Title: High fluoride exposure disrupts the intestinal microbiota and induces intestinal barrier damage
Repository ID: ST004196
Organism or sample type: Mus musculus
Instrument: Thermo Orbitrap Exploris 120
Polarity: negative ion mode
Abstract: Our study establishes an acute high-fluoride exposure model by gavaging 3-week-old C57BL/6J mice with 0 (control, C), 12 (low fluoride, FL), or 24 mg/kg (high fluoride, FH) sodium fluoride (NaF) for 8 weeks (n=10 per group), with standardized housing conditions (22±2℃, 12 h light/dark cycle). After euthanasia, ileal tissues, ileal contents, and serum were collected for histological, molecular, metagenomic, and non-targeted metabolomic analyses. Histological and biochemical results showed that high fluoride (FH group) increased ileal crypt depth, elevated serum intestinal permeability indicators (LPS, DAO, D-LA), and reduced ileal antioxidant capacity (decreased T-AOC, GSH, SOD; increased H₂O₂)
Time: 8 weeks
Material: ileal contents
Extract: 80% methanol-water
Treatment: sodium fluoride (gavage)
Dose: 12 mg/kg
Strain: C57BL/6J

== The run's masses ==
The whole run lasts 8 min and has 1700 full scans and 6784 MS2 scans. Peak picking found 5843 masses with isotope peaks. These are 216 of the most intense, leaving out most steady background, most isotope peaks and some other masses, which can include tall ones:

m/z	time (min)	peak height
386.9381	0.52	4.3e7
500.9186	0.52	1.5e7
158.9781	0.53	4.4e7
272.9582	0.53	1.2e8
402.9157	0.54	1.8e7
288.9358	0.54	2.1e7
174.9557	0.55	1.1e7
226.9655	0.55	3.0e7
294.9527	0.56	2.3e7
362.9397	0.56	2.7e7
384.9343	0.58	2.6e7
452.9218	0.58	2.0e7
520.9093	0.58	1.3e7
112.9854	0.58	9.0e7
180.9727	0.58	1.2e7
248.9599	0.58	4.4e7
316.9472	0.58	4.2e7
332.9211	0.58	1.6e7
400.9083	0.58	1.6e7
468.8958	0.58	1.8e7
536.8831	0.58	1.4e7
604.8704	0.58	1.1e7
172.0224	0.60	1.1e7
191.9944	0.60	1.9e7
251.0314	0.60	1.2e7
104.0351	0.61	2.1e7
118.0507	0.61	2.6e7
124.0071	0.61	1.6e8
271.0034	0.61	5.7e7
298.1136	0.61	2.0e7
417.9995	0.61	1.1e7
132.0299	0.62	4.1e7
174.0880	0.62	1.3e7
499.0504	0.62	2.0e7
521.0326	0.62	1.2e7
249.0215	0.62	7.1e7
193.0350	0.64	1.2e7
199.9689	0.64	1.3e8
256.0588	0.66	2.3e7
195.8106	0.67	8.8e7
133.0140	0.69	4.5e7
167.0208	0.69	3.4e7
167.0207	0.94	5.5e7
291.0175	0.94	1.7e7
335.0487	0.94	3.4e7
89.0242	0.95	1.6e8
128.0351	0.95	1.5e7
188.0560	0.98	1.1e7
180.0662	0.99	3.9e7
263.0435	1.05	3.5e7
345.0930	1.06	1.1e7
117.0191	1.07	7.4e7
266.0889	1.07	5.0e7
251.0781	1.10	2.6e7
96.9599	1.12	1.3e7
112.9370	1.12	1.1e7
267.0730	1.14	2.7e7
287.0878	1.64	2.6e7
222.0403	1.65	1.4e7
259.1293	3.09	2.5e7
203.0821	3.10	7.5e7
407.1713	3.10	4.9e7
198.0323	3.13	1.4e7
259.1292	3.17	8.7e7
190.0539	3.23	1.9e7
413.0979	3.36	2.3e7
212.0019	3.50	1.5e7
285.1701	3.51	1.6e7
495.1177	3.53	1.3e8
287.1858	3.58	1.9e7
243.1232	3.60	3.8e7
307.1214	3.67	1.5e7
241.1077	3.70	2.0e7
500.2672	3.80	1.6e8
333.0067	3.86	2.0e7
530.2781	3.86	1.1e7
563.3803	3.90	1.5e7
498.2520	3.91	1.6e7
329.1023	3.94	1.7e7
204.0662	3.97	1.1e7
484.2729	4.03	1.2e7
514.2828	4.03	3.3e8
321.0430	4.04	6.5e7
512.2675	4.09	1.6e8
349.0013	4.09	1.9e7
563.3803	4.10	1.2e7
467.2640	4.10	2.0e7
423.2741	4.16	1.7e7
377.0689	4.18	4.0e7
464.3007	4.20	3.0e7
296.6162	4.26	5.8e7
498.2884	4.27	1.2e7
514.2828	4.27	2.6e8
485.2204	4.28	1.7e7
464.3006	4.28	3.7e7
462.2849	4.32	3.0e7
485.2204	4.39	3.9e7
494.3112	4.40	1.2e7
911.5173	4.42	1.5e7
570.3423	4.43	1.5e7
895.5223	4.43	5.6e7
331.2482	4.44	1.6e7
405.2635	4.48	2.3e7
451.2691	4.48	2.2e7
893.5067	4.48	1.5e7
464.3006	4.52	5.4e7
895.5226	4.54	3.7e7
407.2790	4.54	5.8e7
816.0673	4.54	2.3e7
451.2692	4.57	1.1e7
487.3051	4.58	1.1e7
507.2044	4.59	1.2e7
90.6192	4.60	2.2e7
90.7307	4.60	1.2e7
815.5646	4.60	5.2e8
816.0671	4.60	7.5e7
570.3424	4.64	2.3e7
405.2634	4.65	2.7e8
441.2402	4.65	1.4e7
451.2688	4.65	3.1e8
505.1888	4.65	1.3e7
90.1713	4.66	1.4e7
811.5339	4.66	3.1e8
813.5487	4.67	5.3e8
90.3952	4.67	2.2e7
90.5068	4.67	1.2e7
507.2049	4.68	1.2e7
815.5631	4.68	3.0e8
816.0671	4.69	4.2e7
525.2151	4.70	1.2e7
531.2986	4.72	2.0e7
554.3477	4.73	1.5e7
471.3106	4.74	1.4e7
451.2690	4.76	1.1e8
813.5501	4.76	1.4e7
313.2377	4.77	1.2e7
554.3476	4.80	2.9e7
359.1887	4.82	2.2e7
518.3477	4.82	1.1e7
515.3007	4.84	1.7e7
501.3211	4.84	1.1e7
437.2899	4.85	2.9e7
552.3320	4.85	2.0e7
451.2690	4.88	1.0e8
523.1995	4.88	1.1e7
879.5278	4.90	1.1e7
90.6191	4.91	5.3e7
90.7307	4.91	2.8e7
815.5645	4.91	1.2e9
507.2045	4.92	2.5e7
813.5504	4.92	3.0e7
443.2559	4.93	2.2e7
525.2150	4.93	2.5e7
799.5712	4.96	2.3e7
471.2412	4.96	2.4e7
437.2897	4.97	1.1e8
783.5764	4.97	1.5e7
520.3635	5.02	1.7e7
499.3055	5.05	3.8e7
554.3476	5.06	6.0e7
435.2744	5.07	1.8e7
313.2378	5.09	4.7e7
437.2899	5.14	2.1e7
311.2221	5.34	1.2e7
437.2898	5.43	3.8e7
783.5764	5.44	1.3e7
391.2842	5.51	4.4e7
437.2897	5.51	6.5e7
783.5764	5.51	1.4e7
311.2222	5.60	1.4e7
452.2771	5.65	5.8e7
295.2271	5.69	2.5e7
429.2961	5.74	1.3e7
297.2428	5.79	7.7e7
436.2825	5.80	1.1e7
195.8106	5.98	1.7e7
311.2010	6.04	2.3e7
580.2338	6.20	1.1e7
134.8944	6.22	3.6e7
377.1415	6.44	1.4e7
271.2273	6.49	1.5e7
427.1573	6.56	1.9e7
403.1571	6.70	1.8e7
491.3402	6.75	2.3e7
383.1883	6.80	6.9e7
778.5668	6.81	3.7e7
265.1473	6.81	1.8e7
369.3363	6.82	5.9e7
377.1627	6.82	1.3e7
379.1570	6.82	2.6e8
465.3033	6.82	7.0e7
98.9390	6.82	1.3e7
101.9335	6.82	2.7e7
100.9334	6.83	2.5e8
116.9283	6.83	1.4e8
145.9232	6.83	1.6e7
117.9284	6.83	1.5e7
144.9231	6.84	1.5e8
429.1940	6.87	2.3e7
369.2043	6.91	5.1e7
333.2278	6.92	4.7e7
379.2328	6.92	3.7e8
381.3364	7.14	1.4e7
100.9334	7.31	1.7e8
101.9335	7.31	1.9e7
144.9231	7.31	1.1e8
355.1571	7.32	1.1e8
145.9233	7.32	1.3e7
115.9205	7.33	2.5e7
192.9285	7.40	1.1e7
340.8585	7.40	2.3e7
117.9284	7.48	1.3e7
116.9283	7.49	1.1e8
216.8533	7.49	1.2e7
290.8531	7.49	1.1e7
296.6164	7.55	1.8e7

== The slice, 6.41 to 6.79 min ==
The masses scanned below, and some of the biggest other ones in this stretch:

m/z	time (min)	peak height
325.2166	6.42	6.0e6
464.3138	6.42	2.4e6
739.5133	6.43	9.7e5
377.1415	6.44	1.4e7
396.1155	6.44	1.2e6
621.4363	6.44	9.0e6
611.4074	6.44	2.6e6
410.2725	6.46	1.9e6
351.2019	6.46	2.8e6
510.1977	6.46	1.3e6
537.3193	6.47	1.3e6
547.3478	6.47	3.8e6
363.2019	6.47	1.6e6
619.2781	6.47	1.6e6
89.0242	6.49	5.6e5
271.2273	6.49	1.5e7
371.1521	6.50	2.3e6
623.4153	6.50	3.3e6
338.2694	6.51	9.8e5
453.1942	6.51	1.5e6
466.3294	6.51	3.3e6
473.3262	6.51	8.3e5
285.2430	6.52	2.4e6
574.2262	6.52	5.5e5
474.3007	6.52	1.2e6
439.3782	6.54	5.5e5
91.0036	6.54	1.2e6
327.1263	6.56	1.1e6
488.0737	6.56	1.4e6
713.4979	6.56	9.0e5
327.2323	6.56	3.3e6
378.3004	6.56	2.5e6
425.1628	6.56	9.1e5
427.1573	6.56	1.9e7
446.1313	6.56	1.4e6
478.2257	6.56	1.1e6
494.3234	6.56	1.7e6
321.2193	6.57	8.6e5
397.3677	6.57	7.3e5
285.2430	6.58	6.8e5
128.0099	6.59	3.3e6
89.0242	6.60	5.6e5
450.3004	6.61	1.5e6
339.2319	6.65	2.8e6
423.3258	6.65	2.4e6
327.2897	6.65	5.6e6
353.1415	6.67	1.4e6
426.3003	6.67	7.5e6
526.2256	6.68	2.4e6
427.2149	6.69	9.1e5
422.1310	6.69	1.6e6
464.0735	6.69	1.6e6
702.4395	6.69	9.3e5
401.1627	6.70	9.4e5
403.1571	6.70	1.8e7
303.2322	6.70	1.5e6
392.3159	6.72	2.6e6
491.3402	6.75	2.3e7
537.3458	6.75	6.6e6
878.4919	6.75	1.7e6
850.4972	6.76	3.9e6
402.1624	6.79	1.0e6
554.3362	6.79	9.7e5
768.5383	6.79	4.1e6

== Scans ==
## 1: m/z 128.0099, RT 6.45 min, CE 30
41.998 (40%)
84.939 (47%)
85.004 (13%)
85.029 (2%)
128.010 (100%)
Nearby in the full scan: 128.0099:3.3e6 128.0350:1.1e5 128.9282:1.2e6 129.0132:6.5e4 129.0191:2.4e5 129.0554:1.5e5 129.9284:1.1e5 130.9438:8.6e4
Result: Ion formula C3H2N3O3-; adduct and structure open. (p = 1.00).
Peaks: m/z 128.010 precursor; m/z 85.004 C2HN2O2-; m/z 41.998 CNO-

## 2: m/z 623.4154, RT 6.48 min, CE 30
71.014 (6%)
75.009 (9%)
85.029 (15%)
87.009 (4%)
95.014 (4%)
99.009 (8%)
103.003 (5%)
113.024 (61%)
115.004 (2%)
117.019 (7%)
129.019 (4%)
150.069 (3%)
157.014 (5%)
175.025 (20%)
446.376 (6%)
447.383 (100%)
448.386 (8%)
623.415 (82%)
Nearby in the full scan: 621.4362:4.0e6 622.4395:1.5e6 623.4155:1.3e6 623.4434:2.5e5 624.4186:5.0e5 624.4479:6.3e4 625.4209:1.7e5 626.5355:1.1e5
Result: Ion formula C35H59O9-; adduct and structure open. (p = 0.99). Likely class: Prenol lipids.
Peaks: m/z 623.415 precursor; m/z 447.383 C29H51O3-; m/z 175.025 C6H7O6-; m/z 157.014 C6H5O5-; m/z 117.019 C4H5O4-; m/z 113.024 C5H5O3-; m/z 103.003 C3H3O4-; m/z 99.009 C4H3O3-; m/z 85.029 C4H5O2-; m/z 75.009 C2H3O3-; m/z 71.014 C3H3O2-

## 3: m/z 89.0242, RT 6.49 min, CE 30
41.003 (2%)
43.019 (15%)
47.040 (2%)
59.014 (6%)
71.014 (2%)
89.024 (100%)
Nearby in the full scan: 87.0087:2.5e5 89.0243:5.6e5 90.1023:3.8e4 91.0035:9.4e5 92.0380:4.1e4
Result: Ion formula C3H5O3-; adduct and structure open. Possibly formed in the source. (p = 1.00).
Peaks: m/z 89.024 precursor; m/z 71.014 C3H3O2-; m/z 59.014 C2H3O2-; m/z 43.019 C2H3O-; m/z 41.003 C2HO-

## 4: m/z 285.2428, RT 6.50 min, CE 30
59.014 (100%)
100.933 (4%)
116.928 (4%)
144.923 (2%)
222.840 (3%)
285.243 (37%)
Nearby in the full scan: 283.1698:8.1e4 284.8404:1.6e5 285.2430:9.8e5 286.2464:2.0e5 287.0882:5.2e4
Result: Ion formula C17H33O3-; adduct and structure open. (p = 0.99). Likely class: Fatty Acyls.
Peaks: m/z 285.243 precursor; m/z 59.014 C2H3O2-

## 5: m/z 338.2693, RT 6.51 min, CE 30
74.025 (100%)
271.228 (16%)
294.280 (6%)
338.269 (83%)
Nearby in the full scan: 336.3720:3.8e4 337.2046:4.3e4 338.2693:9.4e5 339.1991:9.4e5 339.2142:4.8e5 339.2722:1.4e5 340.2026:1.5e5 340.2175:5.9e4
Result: Likely formula C20H37NO3 ([M-H]-, ion C20H36NO3-). (p = 0.99).
Peaks: m/z 338.269 precursor; m/z 294.280 C19H36NO-; m/z 271.228 C16H31O3-; m/z 74.025 C2H4NO2-

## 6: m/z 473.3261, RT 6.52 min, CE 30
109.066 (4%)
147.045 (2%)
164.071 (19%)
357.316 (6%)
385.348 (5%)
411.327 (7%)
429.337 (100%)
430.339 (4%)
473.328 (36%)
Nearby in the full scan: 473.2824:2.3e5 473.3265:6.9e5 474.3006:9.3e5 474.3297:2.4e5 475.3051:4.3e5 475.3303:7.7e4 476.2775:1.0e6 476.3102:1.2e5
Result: Ion formula probably C29H45O5-. (p = 0.57).
Peaks: m/z 473.328 precursor; m/z 429.337 C28H45O3-; m/z 411.327 C28H43O2-; m/z 357.316 C25H41O-; m/z 109.066 C7H9O-

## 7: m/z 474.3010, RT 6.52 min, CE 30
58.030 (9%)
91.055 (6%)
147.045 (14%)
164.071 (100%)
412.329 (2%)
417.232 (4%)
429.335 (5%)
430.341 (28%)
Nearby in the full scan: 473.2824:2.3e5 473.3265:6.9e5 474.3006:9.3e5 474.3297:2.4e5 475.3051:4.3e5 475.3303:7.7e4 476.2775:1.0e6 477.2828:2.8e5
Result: Probably FA 22:6 amide of phenylalanine, C31H41NO3, as [M-H]-. (p = 0.86).
Peaks: m/z 164.071 C9H10NO2-; m/z 147.045 C9H7O2-; m/z 91.055 C7H7-; m/z 58.030 C2H4NO-

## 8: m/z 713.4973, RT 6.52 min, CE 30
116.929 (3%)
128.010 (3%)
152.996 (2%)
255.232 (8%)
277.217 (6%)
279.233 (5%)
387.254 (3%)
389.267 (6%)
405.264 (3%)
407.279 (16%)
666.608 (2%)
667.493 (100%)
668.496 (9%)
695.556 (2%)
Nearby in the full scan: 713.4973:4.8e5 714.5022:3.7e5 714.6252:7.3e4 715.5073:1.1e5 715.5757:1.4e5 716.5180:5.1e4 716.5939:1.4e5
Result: Ion formula C43H69O8-; adduct and structure open. (p = 0.98). Likely class: Steroids and steroid derivatives.
Peaks: m/z 667.493 C42H67O6-; m/z 407.279 C24H39O5-; m/z 279.233 C18H31O2-; m/z 277.217 C18H29O2-; m/z 255.232 C16H31O2-

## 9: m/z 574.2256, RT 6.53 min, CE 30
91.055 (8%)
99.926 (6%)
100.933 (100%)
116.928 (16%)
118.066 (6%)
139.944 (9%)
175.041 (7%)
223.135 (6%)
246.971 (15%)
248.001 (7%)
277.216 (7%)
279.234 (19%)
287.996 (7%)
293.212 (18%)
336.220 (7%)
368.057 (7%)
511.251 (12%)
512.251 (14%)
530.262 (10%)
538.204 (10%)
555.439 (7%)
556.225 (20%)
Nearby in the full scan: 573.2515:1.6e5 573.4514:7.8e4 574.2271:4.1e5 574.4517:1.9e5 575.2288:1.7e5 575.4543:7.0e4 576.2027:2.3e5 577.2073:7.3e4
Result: Unassigned.

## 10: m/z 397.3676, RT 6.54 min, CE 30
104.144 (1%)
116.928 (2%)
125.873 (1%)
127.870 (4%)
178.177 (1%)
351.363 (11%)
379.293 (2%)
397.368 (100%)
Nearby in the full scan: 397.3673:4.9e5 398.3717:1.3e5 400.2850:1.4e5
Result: Ion formula C25H49O3-; adduct and structure open. (p = 0.98).
Peaks: m/z 397.368 precursor; m/z 351.363 C24H47O-

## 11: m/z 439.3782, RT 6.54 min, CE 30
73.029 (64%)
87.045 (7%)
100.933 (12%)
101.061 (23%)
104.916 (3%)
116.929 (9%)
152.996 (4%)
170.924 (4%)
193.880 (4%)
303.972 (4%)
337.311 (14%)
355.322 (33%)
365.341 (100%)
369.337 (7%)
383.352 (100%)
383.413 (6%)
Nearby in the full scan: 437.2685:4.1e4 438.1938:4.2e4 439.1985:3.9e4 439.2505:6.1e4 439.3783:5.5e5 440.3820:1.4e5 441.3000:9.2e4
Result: Ion formula C27H51O4-; adduct and structure open. (p = 1.00). Likely class: Fatty Acyls.
Peaks: m/z 383.352 C24H47O3-; m/z 369.337 C23H45O3-; m/z 365.341 C24H45O2-; m/z 355.322 C22H43O3-; m/z 337.311 C22H41O2-; m/z 101.061 C5H9O2-; m/z 87.045 C4H7O2-; m/z 73.029 C3H5O2-

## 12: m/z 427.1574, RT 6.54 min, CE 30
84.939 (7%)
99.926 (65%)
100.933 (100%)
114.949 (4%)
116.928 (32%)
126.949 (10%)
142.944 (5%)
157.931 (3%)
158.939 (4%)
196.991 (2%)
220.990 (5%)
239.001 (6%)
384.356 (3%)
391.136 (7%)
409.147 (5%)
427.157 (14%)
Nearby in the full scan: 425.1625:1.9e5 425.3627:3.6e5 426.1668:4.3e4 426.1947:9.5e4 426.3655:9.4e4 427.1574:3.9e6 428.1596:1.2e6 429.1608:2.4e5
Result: Reads as iron adduct ion (FeC15H35N2O6S-). (p = 0.59)

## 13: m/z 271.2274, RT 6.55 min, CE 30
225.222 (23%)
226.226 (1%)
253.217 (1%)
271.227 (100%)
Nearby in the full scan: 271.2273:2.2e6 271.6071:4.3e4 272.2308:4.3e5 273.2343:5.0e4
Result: Ion formula C16H31O3-; adduct and structure open. (p = 1.00). Likely class: Fatty Acyls.
Peaks: m/z 271.227 precursor; m/z 225.222 C15H29O-

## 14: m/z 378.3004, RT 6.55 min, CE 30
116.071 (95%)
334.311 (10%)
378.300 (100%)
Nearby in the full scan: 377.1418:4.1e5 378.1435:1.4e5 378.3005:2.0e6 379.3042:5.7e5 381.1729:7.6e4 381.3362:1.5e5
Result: Tentatively the lipid FA 18:2 amide of valine (C23H41NO3, [M-H]-). (p = 0.60).
Peaks: m/z 378.300 precursor; m/z 334.311 C22H40NO-; m/z 116.071 C5H10NO2-

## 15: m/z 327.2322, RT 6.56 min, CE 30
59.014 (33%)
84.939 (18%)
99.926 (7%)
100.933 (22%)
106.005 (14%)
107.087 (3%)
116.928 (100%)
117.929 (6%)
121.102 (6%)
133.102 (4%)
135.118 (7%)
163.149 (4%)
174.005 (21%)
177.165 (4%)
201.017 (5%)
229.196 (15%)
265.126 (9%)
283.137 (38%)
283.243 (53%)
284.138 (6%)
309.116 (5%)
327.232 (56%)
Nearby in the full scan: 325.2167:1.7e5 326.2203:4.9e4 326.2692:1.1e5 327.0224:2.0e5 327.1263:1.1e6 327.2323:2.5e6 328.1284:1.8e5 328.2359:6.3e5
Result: Ion formula C22H31O2-; adduct and structure open.

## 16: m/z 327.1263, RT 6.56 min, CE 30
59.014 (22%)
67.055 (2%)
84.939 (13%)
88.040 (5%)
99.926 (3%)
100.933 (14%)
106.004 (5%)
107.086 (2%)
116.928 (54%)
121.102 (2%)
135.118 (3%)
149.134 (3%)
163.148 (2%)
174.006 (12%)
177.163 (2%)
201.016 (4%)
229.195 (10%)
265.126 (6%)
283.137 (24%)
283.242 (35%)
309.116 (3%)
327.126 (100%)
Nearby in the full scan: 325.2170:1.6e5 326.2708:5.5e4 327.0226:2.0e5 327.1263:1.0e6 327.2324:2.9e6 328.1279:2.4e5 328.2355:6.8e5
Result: Reads as iron adduct ion (FeC15H27O4-). This scan alone may not settle the call. (p = 0.75) The spectrum may be mixed.

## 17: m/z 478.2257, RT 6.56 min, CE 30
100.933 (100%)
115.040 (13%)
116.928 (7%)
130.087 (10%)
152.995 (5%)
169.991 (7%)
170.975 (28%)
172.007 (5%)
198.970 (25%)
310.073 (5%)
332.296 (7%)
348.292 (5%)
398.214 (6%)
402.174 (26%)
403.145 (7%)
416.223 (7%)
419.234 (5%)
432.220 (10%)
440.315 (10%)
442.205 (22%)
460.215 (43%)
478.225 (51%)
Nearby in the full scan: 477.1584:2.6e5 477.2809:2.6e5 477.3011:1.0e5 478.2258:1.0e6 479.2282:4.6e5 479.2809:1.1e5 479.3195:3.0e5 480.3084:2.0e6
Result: Precursor loses H2O to 460.215, 2 H2O to 442.205.

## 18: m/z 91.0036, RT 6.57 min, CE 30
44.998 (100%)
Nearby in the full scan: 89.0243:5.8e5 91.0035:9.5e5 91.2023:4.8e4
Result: Ion formula C2H3O4-; adduct and structure open. This scan alone may not settle the call. (p = 0.93).
Peaks: m/z 44.998 CHO2-

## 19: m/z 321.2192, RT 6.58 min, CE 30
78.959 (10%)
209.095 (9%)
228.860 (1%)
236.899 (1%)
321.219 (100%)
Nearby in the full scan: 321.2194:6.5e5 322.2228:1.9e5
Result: Tentatively Bis(2-ethylhexyl) phosphate, CCCCC(CC)COP(=O)(O)OCC(CC)CCCC or a related isomer (C16H35O4P, [M-H]-). (p = 0.52). Likely class: Organic phosphoric acids and derivatives.
Structure candidates for C16H35O4P [M-H]-, most likely first: Bis(2-ethylhexyl) phosphate, CCCCC(CC)COP(=O)(O)OCC(CC)CCCC (0.36); dioctyl hydrogen phosphate, CCCCCCCCOP(=O)(O)OCCCCCCCC (0.08); hexadecyl dihydrogen phosphate, CCCCCCCCCCCCCCCCOP(=O)(O)O (0.05); none of these (0.51)
Peaks: m/z 321.219 precursor; m/z 209.095 C8H18O4P-; m/z 78.959 O3P-

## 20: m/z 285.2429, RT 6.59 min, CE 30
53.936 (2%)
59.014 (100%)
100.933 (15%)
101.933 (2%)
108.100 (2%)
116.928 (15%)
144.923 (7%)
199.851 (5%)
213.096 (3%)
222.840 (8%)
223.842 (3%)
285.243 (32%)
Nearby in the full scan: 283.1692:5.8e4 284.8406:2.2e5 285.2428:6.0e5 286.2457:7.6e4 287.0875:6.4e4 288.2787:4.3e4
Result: Ion formula C17H33O3-; adduct and structure open. (p = 0.99). Likely class: Fatty Acyls.
Peaks: m/z 285.243 precursor; m/z 59.014 C2H3O2-

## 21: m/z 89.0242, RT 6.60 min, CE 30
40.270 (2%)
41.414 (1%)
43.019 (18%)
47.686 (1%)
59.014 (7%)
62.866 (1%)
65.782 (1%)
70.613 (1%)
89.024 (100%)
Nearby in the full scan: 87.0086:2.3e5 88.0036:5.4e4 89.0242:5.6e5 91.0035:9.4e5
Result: Ion formula C3H5O3-; adduct and structure open. Possibly formed in the source. (p = 1.00).
Peaks: m/z 89.024 precursor; m/z 59.014 C2H3O2-; m/z 43.019 C2H3O-

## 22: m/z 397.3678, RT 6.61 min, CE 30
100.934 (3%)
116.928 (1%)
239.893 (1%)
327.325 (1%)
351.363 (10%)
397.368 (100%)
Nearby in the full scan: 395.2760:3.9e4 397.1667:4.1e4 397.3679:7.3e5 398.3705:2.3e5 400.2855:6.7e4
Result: Ion formula C25H49O3-; adduct and structure open. (p = 0.99). Likely class: Fatty Acyls.
Peaks: m/z 397.368 precursor; m/z 351.363 C24H47O-; m/z 327.325 C21H43O2-

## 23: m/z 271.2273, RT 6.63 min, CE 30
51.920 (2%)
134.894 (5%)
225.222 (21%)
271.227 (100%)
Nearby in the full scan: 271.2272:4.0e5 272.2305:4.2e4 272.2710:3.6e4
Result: Ion formula C16H31O3-; adduct and structure open. (p = 1.00). Likely class: Fatty Acyls.
Peaks: m/z 271.227 precursor; m/z 225.222 C15H29O-

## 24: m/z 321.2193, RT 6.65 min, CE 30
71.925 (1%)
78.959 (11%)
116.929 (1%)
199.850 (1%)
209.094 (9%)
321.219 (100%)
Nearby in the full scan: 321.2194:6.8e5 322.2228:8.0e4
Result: Likely formula C16H35O4P ([M-H]-, ion C16H34O4P-). (p = 1.00).
Peaks: m/z 321.219 precursor; m/z 209.094 C8H18O4P-; m/z 78.959 O3P-

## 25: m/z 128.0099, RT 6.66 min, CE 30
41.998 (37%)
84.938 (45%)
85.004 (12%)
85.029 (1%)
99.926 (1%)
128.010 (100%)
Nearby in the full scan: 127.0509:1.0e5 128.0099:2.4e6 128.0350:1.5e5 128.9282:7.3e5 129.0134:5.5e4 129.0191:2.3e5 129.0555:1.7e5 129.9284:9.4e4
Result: Ion formula C3H2N3O3-; adduct and structure open. (p = 1.00).
Peaks: m/z 128.010 precursor; m/z 85.004 C2HN2O2-; m/z 41.998 CNO-

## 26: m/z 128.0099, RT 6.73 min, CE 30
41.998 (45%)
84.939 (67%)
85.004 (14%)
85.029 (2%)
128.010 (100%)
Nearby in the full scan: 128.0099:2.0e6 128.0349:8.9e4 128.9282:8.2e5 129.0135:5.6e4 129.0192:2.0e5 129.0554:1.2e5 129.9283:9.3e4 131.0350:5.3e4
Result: Ion formula C3H2N3O3-; adduct and structure open.

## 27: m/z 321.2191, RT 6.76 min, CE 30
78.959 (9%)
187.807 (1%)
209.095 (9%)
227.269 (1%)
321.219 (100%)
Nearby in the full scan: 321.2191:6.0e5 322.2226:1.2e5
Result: Tentatively Bis(2-ethylhexyl) phosphate, CCCCC(CC)COP(=O)(O)OCC(CC)CCCC or a related isomer (C16H35O4P, [M-H]-). (p = 0.52). Likely class: Organic phosphoric acids and derivatives.
Structure candidates for C16H35O4P [M-H]-, most likely first: Bis(2-ethylhexyl) phosphate, CCCCC(CC)COP(=O)(O)OCC(CC)CCCC (0.36); dioctyl hydrogen phosphate, CCCCCCCCOP(=O)(O)OCCCCCCCC (0.05); hexadecyl dihydrogen phosphate, CCCCCCCCCCCCCCCCOP(=O)(O)O (0.05); dioctan-2-yl hydrogen phosphate, CCCCCCC(C)OP(=O)(O)OC(C)CCCCCC (0.03); none of these (0.51)
Peaks: m/z 321.219 precursor; m/z 209.095 C8H18O4P-; m/z 78.959 O3P-

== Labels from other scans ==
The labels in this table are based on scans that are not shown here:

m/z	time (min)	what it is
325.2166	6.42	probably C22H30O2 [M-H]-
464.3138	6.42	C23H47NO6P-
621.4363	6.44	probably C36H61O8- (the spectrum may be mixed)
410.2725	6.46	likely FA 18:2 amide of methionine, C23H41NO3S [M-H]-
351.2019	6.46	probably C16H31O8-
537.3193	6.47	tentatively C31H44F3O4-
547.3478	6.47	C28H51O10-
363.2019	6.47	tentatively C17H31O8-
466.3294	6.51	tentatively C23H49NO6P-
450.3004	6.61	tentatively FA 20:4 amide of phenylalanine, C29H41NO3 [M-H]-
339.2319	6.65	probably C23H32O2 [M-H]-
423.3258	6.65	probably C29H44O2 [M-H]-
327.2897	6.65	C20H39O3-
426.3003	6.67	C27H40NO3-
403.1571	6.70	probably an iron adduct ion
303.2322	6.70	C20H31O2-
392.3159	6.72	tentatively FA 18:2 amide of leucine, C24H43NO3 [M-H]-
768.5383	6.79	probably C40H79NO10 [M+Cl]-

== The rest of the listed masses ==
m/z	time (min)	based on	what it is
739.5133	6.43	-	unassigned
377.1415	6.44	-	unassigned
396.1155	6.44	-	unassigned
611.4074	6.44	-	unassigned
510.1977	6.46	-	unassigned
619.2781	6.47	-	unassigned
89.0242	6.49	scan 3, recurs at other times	C3H5O3- (perhaps background, or a peak's tail)
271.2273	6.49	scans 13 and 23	C16H31O3-
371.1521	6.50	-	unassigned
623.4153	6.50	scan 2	C35H59O9-
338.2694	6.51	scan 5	probably C20H37NO3 [M-H]-
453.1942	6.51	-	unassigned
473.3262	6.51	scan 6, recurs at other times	tentatively C29H45O5- (perhaps background, or a peak's tail)
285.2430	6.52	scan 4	C17H33O3-
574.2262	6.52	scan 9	unassigned
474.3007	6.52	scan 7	likely FA 22:6 amide of phenylalanine, C31H41NO3 [M-H]-
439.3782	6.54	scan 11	C27H51O4-
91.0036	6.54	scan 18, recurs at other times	probably C2H3O4- (perhaps background, or a peak's tail)
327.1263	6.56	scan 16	probably an iron adduct ion
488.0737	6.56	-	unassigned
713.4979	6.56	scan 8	C43H69O8-
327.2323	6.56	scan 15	probably C22H31O2-
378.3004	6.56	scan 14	tentatively FA 18:2 amide of valine, C23H41NO3 [M-H]-
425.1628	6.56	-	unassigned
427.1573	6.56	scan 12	probably an iron adduct ion
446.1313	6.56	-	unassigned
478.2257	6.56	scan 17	unassigned
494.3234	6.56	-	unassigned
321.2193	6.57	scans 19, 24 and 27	tentatively Bis(2-ethylhexyl) phosphate or an isomer, C16H35O4P [M-H]-, usually a lab contaminant
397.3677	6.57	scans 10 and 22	C25H49O3-
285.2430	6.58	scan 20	C17H33O3-
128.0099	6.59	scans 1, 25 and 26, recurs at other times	C3H2N3O3- (perhaps background, or a peak's tail)
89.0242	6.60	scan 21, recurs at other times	C3H5O3- (perhaps background, or a peak's tail)
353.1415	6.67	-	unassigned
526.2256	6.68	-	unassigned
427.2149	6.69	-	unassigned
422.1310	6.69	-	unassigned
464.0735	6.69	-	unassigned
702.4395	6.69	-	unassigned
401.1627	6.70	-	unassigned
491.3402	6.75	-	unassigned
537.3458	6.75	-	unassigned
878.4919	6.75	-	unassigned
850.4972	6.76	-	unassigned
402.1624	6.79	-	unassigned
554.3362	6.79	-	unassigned